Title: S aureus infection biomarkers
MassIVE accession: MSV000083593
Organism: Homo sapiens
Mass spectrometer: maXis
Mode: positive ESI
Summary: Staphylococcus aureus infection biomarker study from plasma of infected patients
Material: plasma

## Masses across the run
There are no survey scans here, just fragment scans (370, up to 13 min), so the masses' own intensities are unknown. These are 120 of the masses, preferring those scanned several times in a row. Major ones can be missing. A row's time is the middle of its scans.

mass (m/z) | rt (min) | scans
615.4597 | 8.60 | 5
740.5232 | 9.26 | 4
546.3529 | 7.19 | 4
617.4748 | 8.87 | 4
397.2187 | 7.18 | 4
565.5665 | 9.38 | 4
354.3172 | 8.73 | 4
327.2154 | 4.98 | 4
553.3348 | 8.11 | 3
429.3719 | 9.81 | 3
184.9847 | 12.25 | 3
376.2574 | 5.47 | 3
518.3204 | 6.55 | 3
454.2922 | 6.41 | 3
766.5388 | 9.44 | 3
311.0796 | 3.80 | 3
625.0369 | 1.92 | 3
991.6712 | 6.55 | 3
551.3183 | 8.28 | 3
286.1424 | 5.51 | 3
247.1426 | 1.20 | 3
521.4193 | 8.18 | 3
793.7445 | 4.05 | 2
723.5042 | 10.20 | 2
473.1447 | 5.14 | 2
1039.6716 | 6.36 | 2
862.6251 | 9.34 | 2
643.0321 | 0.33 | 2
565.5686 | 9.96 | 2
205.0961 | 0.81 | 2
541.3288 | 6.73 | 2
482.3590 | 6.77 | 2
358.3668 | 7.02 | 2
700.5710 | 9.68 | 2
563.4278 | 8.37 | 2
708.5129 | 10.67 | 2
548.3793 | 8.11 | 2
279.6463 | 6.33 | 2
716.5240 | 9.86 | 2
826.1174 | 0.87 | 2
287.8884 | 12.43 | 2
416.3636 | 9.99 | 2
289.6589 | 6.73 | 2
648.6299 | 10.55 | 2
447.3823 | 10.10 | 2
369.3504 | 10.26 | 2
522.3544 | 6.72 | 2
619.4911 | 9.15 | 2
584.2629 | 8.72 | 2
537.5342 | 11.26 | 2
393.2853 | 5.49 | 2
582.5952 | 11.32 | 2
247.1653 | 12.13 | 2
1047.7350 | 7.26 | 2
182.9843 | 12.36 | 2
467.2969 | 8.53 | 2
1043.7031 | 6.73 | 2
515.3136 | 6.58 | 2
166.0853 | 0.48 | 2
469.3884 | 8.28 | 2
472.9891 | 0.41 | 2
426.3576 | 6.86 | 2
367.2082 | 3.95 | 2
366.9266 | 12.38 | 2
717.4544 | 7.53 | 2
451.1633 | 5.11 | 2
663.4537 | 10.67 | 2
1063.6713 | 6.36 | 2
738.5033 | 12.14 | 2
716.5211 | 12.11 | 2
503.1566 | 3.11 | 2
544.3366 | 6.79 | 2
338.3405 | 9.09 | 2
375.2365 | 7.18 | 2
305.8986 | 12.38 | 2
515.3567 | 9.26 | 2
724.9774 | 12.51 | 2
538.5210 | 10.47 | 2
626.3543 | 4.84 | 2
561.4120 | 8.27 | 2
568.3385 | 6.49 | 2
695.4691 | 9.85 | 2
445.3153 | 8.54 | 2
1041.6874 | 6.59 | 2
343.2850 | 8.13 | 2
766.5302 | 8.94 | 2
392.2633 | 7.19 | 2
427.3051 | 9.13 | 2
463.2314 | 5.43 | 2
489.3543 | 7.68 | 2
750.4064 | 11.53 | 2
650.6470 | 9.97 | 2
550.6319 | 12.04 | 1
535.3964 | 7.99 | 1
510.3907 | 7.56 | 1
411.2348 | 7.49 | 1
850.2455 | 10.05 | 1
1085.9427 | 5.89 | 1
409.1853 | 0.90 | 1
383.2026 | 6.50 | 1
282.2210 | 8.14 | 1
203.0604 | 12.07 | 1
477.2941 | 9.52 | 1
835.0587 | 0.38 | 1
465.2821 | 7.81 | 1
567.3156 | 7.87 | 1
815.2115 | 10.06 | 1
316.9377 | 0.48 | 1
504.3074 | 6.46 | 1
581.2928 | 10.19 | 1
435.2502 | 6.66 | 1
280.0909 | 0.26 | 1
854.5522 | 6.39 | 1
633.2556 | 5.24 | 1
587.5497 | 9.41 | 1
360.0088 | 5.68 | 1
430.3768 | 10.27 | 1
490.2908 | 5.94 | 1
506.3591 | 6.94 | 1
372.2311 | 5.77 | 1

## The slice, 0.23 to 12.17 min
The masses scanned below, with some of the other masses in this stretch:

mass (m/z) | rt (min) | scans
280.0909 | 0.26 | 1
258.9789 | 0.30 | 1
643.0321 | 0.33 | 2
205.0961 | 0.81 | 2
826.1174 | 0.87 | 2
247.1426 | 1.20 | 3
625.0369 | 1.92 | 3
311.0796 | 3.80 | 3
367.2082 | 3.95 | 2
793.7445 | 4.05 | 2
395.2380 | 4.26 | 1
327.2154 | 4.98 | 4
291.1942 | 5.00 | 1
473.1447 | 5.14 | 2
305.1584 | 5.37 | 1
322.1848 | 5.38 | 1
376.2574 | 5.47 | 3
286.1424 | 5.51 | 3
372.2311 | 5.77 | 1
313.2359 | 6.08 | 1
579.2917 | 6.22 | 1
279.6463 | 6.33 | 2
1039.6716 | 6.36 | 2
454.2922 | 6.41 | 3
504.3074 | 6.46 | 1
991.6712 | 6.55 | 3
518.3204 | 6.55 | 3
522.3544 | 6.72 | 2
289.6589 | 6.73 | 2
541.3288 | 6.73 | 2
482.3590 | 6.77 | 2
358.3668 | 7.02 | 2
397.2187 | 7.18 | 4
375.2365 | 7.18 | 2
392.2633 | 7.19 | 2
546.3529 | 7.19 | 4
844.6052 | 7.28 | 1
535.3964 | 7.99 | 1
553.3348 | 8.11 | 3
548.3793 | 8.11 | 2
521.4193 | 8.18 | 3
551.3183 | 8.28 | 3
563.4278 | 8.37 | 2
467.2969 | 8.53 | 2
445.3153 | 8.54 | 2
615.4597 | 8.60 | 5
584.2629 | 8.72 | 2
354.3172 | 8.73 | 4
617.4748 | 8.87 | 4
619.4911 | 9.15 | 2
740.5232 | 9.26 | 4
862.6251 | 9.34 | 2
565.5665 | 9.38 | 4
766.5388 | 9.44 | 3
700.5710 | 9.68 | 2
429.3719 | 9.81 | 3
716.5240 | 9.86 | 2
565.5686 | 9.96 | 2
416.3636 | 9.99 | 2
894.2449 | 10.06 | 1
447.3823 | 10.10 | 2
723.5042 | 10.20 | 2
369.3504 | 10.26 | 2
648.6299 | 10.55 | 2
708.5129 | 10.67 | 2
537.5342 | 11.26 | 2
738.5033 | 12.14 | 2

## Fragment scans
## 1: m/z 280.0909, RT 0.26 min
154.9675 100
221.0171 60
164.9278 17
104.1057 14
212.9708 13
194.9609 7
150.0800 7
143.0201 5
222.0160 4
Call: Composition C8H20NNaO6P+; not identified further. This scan alone may not settle the call. Much of the strong signal is not assigned to this ion.

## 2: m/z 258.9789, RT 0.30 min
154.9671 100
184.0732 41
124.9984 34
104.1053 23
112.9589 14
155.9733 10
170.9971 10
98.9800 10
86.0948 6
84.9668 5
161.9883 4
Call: Unknown.

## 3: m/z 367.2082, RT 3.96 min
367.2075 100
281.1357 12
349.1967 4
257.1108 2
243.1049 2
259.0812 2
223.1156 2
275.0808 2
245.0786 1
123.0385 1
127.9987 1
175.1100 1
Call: Ion formula probably C18H32NaO6+.

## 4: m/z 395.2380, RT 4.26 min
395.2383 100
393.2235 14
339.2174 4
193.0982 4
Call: Ion formula probably C20H36NaO6+.

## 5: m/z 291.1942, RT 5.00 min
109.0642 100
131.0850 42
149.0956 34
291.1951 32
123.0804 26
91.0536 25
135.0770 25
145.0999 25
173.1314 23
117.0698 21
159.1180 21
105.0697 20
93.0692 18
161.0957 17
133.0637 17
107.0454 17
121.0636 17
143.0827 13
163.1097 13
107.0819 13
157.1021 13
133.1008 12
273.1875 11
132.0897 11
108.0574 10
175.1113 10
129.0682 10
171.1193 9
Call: Composition C18H27O3+; not identified further.
Peaks:
91.0536 C7H7+
93.0692 C7H9+
105.0697 C8H9+
108.0574 C7H8O+•
109.0642 C7H9O+
117.0698 C9H9+
121.0636 C8H9O+
123.0804 C8H11O+
129.0682 C10H9+
131.0850 C10H11+
133.0637 C9H9O+
133.1008 C10H13+
145.0999 C11H13+
149.0956 C10H13O+
161.0957 C11H13O+
163.1097 C11H15O+
173.1314 C13H17+
175.1113 C12H15O+
291.1951 C18H27O3+ (precursor)

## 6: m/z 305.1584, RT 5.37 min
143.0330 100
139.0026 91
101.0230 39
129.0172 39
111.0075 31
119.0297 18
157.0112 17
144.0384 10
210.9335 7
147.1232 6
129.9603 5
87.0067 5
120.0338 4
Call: Ion C14H25O7+, likely [M+H]+ of C14H24O7; structure open.
Peaks:
87.0067 C3H3O3+
101.0230 C4H5O3+
111.0075 C5H3O3+
129.0172 C5H5O4+
143.0330 C6H7O4+
157.0112 C6H5O5+

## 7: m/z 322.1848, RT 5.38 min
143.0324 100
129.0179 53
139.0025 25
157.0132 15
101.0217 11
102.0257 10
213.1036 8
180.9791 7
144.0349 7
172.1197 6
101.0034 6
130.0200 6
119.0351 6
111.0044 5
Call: Elutes with scan 6, and the two masses fit one molecule, C14H24O7, as [M+H]+ there and [M+NH4]+ here. That would make the ion C14H28NO7+.
Peaks:
101.0217 C4H5O3+
129.0179 C5H5O4+
143.0324 C6H7O4+
157.0132 C6H5O5+

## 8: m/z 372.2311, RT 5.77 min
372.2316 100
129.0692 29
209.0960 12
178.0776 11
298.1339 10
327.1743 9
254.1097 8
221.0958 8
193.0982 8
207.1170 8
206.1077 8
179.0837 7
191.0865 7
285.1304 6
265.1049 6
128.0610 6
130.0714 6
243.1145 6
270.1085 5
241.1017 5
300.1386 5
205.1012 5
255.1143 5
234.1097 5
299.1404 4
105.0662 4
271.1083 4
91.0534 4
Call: Composition C26H30NO+; not identified further. Class: Stilbenes.
Peaks:
91.0534 C7H7+
128.0610 C10H8+•
129.0692 C10H9+
178.0776 C14H10+•
179.0837 C14H11+
205.1012 C16H13+
206.1077 C16H14+•
209.0960 C15H13O+
221.0958 C16H13O+
243.1145 C19H15+
255.1143 C20H15+
271.1083 C20H15O+
298.1339 C22H18O+•
299.1404 C22H19O+ (C4H11N lost)
327.1743 C24H23O+ (C2H7N lost)
372.2316 C26H30NO+ (precursor)

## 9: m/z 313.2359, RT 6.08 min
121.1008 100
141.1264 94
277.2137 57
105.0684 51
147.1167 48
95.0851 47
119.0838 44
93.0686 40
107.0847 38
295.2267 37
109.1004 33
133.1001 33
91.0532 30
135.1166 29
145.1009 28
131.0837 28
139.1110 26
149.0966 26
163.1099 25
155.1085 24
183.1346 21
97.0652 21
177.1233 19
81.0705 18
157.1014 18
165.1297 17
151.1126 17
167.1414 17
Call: Composition C18H33O4+; not identified further.
Peaks:
91.0532 C7H7+
93.0686 C7H9+
95.0851 C7H11+
97.0652 C6H9O+
105.0684 C8H9+
107.0847 C8H11+
109.1004 C8H13+
119.0838 C9H11+
121.1008 C9H13+
131.0837 C10H11+
133.1001 C10H13+
135.1166 C10H15+
139.1110 C9H15O+
141.1264 C9H17O+
145.1009 C11H13+
147.1167 C11H15+
163.1099 C11H15O+
167.1414 C11H19O+
277.2137 C18H29O2+ (2 H2O lost)
295.2267 C18H31O3+ (H2O lost)

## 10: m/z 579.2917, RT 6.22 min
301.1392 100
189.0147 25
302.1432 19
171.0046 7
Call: Composition C32H44NaO8+; not identified further.
Peaks:
189.0147 C8H6NaO4+
301.1392 C16H22NaO4+

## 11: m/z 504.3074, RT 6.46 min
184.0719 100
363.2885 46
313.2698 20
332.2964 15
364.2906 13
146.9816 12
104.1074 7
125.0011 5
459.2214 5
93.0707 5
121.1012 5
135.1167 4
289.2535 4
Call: Composition C25H47NO7P+; not identified further.
Peaks:
104.1074 C5H14NO+
121.1012 C9H13+
135.1167 C10H15+
184.0719 C5H15NO4P+
313.2698 C19H37O3+
363.2885 C23H39O3+

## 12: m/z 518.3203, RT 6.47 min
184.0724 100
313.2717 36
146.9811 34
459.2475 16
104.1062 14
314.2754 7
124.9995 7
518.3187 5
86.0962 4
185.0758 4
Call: Composition C24H50NNaO7P+; not identified further. Class: Glycerophospholipids.
Peaks:
86.0962 C5H12N+
104.1062 C5H14NO+
146.9811 C2H5NaO4P+
313.2717 C19H37O3+
459.2475 C21H41NaO7P+ (C3H9N lost)
518.3187 C24H50NNaO7P+ (precursor)

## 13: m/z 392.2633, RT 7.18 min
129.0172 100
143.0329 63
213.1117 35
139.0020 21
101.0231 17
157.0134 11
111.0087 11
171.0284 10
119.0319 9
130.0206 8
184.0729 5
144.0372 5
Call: [M+NH4]+ of C19H34O7; a weak lead is CCCCCCCOC(=O)C(O)(CC(=O)OCCC)CC(=O)OCCC or something close to it.
Peaks:
101.0231 C4H5O3+
129.0172 C5H5O4+
143.0329 C6H7O4+
171.0284 C7H7O5+
213.1117 C11H17O4+

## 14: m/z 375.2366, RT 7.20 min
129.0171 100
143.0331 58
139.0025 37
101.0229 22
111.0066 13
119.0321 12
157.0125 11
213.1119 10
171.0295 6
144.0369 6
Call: Appears at about the same time as scan 13, and together they fit one molecule, C19H34O7, as [M+NH4]+ there and [M+H]+ here. So this ion is probably C19H35O7+.
Peaks:
101.0229 C4H5O3+
111.0066 C5H3O3+
119.0321 C4H7O4+
129.0171 C5H5O4+
143.0331 C6H7O4+
157.0125 C6H5O5+
213.1119 C11H17O4+

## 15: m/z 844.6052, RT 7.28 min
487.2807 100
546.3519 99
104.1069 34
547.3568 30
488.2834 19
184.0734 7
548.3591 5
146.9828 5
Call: Ion formula probably C46H87NO10P+. This spectrum alone may not be enough to confirm it.
Peaks:
104.1069 C5H14NO+
146.9828 C4H4O4P+
487.2807 C25H44O7P+
546.3519 C28H53NO7P+

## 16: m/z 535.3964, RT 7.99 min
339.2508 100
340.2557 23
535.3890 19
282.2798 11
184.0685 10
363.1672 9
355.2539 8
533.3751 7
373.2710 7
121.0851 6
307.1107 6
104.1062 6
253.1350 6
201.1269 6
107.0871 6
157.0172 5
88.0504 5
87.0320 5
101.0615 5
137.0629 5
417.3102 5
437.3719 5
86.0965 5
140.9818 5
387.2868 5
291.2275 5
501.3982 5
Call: Small ions: 121.0851 C5H13O3+, 104.1062 C5H14NO+.

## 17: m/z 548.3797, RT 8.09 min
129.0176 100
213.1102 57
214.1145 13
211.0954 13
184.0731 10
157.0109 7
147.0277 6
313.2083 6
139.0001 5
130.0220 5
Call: Ion C28H54NO9+, likely [M+NH4]+ of C28H50O9; structure open.
Peaks:
129.0176 C5H5O4+
147.0277 C5H7O5+
211.0954 C11H15O4+
213.1102 C11H17O4+

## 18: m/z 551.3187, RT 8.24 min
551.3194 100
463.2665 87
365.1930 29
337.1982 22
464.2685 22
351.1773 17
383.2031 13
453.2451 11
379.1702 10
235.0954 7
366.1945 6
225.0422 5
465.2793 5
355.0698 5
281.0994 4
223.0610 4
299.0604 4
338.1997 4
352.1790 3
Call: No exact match. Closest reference: Butyryl trihexyl citrate, CCCCCCOC(=O)CC(CC(=O)OCCCCCC)(OC(=O)CCC)C(=O)OCCCCCC ([M+Na]+ 537.3398), shifted by +13.9793 (+O -H2). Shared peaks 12, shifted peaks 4. Ion C28H48NaO9+, neutral C28H48O9. Reads as CH2 oxidized to a carbonyl. Treat the relationship as a lead only.
Peaks:
235.0954 C13H15O4+
379.1702 C18H28NaO7+
551.3194 C28H48NaO9+ (precursor)

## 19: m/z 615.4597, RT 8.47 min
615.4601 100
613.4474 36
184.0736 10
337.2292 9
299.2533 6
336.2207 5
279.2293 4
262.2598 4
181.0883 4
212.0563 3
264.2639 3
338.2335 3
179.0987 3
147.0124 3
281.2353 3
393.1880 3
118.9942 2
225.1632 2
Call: Ion formula probably C36H64NaO6+. This spectrum alone may not be enough to confirm it.

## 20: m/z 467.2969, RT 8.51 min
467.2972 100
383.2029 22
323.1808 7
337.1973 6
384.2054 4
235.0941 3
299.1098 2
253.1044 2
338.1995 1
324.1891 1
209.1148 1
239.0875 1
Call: Ion C24H44NaO7+, likely [M+Na]+ of C24H44O7; structure open.
Possible structures for C24H44O7 [M+Na]+ (probability):
trihexyl 2-hydroxypropane-1,2,3-tricarboxylate, CCCCCCOC(=O)CC(O)(CC(=O)OCCCCCC)C(=O)OCCCCCC 0.21
tris(3-methylpentyl) 2-hydroxypropane-1,2,3-tricarboxylate, CCC(C)CCOC(=O)CC(O)(CC(=O)OCCC(C)CC)C(=O)OCCC(C)CC 0.06
tris(2-methylpentyl) 2-hydroxypropane-1,2,3-tricarboxylate, CCCC(C)COC(=O)CC(O)(CC(=O)OCC(C)CCC)C(=O)OCC(C)CCC 0.05
CC(C)C(C)COC(=O)CC(O)(CC(=O)OCC(C)C(C)C)C(=O)OCC(C)C(C)C 0.05
CCC(C)(C)COC(=O)CC(O)(CC(=O)OCC(C)(C)CC)C(=O)OCC(C)(C)CC 0.04
something else 0.59
Peaks:
239.0875 C10H16NaO5+
299.1098 C12H20NaO7+
323.1808 C16H28NaO5+
337.1973 C17H30NaO5+
383.2029 C18H32NaO7+ (C6H12 lost)
467.2972 C24H44NaO7+ (precursor)

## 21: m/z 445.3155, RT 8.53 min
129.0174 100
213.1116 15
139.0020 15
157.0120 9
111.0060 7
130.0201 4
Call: Comes out with scan 20, and together they fit one molecule, C24H44O7, as [M+Na]+ there and [M+H]+ here. [M+H]+ of C24H44O7; a weak lead is trihexyl 2-hydroxypropane-1,2,3-tricarboxylate, CCCCCCOC(=O)CC(O)(CC(=O)OCCCCCC)C(=O)OCCCCCC or something close to it.
Possible structures for C24H44O7 [M+H]+ (probability):
trihexyl 2-hydroxypropane-1,2,3-tricarboxylate, CCCCCCOC(=O)CC(O)(CC(=O)OCCCCCC)C(=O)OCCCCCC 0.48
CC(C)C(C)COC(=O)CC(O)(CC(=O)OCC(C)C(C)C)C(=O)OCC(C)C(C)C 0.06
trihexan-2-yl 2-hydroxypropane-1,2,3-tricarboxylate, CCCCC(C)OC(=O)CC(O)(CC(=O)OC(C)CCCC)C(=O)OC(C)CCCC 0.05
tris(2-methylpentyl) 2-hydroxypropane-1,2,3-tricarboxylate, CCCC(C)COC(=O)CC(O)(CC(=O)OCC(C)CCC)C(=O)OCC(C)CCC 0.04
something else 0.37
Peaks:
111.0060 C5H3O3+
129.0174 C5H5O4+
157.0120 C6H5O5+
213.1116 C11H17O4+

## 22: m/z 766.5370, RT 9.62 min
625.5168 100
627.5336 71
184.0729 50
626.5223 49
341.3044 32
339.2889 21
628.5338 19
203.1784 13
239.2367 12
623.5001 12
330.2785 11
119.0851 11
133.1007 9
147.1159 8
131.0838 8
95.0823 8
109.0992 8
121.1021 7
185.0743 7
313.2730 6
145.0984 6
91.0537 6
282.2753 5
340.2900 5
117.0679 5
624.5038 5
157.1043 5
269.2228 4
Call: Composition C43H77NO8P+; not identified further.
Peaks:
91.0537 C7H7+
119.0851 C9H11+
131.0838 C10H11+
133.1007 C10H13+
147.1159 C11H15+
184.0729 C5H15NO4P+
203.1784 C15H23+
239.2367 C16H31O+
269.2228 C20H29+
313.2730 C19H37O3+
330.2785 C22H36NO+
339.2889 C21H39O3+
341.3044 C21H41O3+
625.5168 C41H69O4+
627.5336 C41H71O4+

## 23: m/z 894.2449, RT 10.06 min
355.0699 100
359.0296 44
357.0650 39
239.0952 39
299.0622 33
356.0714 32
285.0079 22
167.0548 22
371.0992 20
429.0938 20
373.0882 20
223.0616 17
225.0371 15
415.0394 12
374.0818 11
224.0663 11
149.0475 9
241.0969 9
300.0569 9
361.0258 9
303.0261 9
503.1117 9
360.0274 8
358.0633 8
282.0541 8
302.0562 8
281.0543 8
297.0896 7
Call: Likely siloxane background ion.

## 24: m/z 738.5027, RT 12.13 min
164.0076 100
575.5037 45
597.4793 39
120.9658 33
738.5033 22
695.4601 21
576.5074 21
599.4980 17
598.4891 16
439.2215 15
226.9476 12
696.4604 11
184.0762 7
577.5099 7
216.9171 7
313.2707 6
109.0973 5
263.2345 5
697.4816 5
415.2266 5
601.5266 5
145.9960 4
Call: Composition C39H74NNaO8P+; not identified further. Class: Glycerophospholipids.
Peaks:
145.9960 C2H6NNaO3P+
164.0076 C2H8NNaO4P+
313.2707 C19H37O3+
439.2215 C21H37NaO6P+
597.4793 C37H66NaO4+
599.4980 C37H68NaO4+
601.5266 C36H74O4P+
695.4601 C37H69NaO8P+ (C2H5N lost)
738.5033 C39H74NNaO8P+ (precursor)

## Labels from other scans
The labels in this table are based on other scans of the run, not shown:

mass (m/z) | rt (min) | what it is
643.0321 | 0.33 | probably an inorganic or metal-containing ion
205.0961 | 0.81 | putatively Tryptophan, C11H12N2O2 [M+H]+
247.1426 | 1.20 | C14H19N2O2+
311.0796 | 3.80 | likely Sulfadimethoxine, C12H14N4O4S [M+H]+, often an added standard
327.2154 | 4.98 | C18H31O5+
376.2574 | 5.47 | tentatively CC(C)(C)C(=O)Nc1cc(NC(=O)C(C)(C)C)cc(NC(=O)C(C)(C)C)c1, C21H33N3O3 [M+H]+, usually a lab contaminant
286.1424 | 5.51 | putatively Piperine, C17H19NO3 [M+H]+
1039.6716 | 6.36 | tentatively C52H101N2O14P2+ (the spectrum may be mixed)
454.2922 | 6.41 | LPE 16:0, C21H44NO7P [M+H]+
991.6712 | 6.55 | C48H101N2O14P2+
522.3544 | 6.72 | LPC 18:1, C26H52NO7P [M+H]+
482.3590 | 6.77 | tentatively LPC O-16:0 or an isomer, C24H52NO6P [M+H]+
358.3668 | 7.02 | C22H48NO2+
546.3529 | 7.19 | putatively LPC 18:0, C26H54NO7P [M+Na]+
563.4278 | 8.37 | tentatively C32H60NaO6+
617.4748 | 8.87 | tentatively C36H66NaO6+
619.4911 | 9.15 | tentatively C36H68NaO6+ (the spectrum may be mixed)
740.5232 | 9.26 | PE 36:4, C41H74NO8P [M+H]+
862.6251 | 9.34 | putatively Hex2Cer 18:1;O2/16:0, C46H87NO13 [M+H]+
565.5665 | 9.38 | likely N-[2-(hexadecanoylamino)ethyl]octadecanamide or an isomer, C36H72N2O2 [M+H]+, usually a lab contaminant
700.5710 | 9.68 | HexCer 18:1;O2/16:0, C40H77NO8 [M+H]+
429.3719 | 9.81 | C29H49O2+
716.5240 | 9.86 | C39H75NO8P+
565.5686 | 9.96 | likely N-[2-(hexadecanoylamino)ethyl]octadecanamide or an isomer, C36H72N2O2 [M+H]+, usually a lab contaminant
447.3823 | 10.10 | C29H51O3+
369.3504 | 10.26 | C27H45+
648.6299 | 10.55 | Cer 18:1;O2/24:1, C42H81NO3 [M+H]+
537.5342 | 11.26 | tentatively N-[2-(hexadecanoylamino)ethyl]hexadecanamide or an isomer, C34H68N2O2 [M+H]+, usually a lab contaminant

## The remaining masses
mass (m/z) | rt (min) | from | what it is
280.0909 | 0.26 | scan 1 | probably C8H20NNaO6P+ (the spectrum may be mixed)
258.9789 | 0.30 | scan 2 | unassigned
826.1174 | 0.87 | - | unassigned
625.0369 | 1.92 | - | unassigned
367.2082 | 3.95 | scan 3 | tentatively C18H32NaO6+
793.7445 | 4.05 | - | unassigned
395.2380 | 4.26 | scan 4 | tentatively C20H36NaO6+
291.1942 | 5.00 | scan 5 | C18H27O3+
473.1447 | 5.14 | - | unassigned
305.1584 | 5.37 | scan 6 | probably C14H24O7 [M+H]+
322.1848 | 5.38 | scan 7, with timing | probably [M+NH4]+ of the molecule that gives 305.1584 (C14H24O7)
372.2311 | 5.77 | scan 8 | C26H30NO+
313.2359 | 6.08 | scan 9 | C18H33O4+
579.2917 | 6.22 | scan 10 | C32H44NaO8+
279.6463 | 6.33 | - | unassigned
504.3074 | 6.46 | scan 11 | C25H47NO7P+
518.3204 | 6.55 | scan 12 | C24H50NNaO7P+
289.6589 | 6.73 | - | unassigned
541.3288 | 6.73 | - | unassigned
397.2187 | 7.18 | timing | probably [M+Na]+ of the molecule that gives 392.2633 (tentatively CCCCCCCOC(=O)C(O)(CC(=O)OCCC)CC(=O)OCCC or an isomer)
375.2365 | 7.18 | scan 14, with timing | probably [M+H]+ of the molecule that gives 392.2633 (tentatively CCCCCCCOC(=O)C(O)(CC(=O)OCCC)CC(=O)OCCC or an isomer)
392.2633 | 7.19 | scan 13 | tentatively CCCCCCCOC(=O)C(O)(CC(=O)OCCC)CC(=O)OCCC or an isomer, C19H34O7 [M+NH4]+
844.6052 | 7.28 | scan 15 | tentatively C46H87NO10P+
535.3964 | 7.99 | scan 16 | unassigned
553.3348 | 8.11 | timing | probably [M+Na]+ of the molecule that gives 548.3793 (C28H50O9)
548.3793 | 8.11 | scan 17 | probably C28H50O9 [M+NH4]+
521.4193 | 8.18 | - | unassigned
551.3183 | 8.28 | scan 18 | probably C28H48O9 [M+Na]+
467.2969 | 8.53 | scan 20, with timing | probably [M+Na]+ of the molecule that gives 445.3153 (C24H44O7)
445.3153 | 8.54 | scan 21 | tentatively trihexyl 2-hydroxypropane-1,2,3-tricarboxylate or an isomer, C24H44O7 [M+H]+
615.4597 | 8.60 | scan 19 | tentatively C36H64NaO6+
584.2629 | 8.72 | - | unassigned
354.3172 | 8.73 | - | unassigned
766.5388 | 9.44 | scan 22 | C43H77NO8P+
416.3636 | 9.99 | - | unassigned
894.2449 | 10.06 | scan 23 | probably a siloxane background ion
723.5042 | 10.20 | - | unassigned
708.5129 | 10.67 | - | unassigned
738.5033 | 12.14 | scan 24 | C39H74NNaO8P+

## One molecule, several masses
- At 5.37 min, 2 masses probably come from one molecule, C14H24O7: 305.1584 [M+H]+ and 322.1848 [M+NH4]+.
- At 7.19 min, 3 masses probably come from one molecule, tentatively CCCCCCCOC(=O)C(O)(CC(=O)OCCC)CC(=O)OCCC or an isomer (C19H34O7): 392.2633 [M+NH4]+, 375.2365 [M+H]+ and 397.2187 [M+Na]+.
- At 8.11 min, 2 masses probably come from one molecule, C28H50O9: 548.3793 [M+NH4]+ and 553.3348 [M+Na]+.
- At 8.54 min, 2 masses probably come from one molecule, tentatively trihexyl 2-hydroxypropane-1,2,3-tricarboxylate or an isomer (C24H44O7): 445.3153 [M+H]+ and 467.2969 [M+Na]+.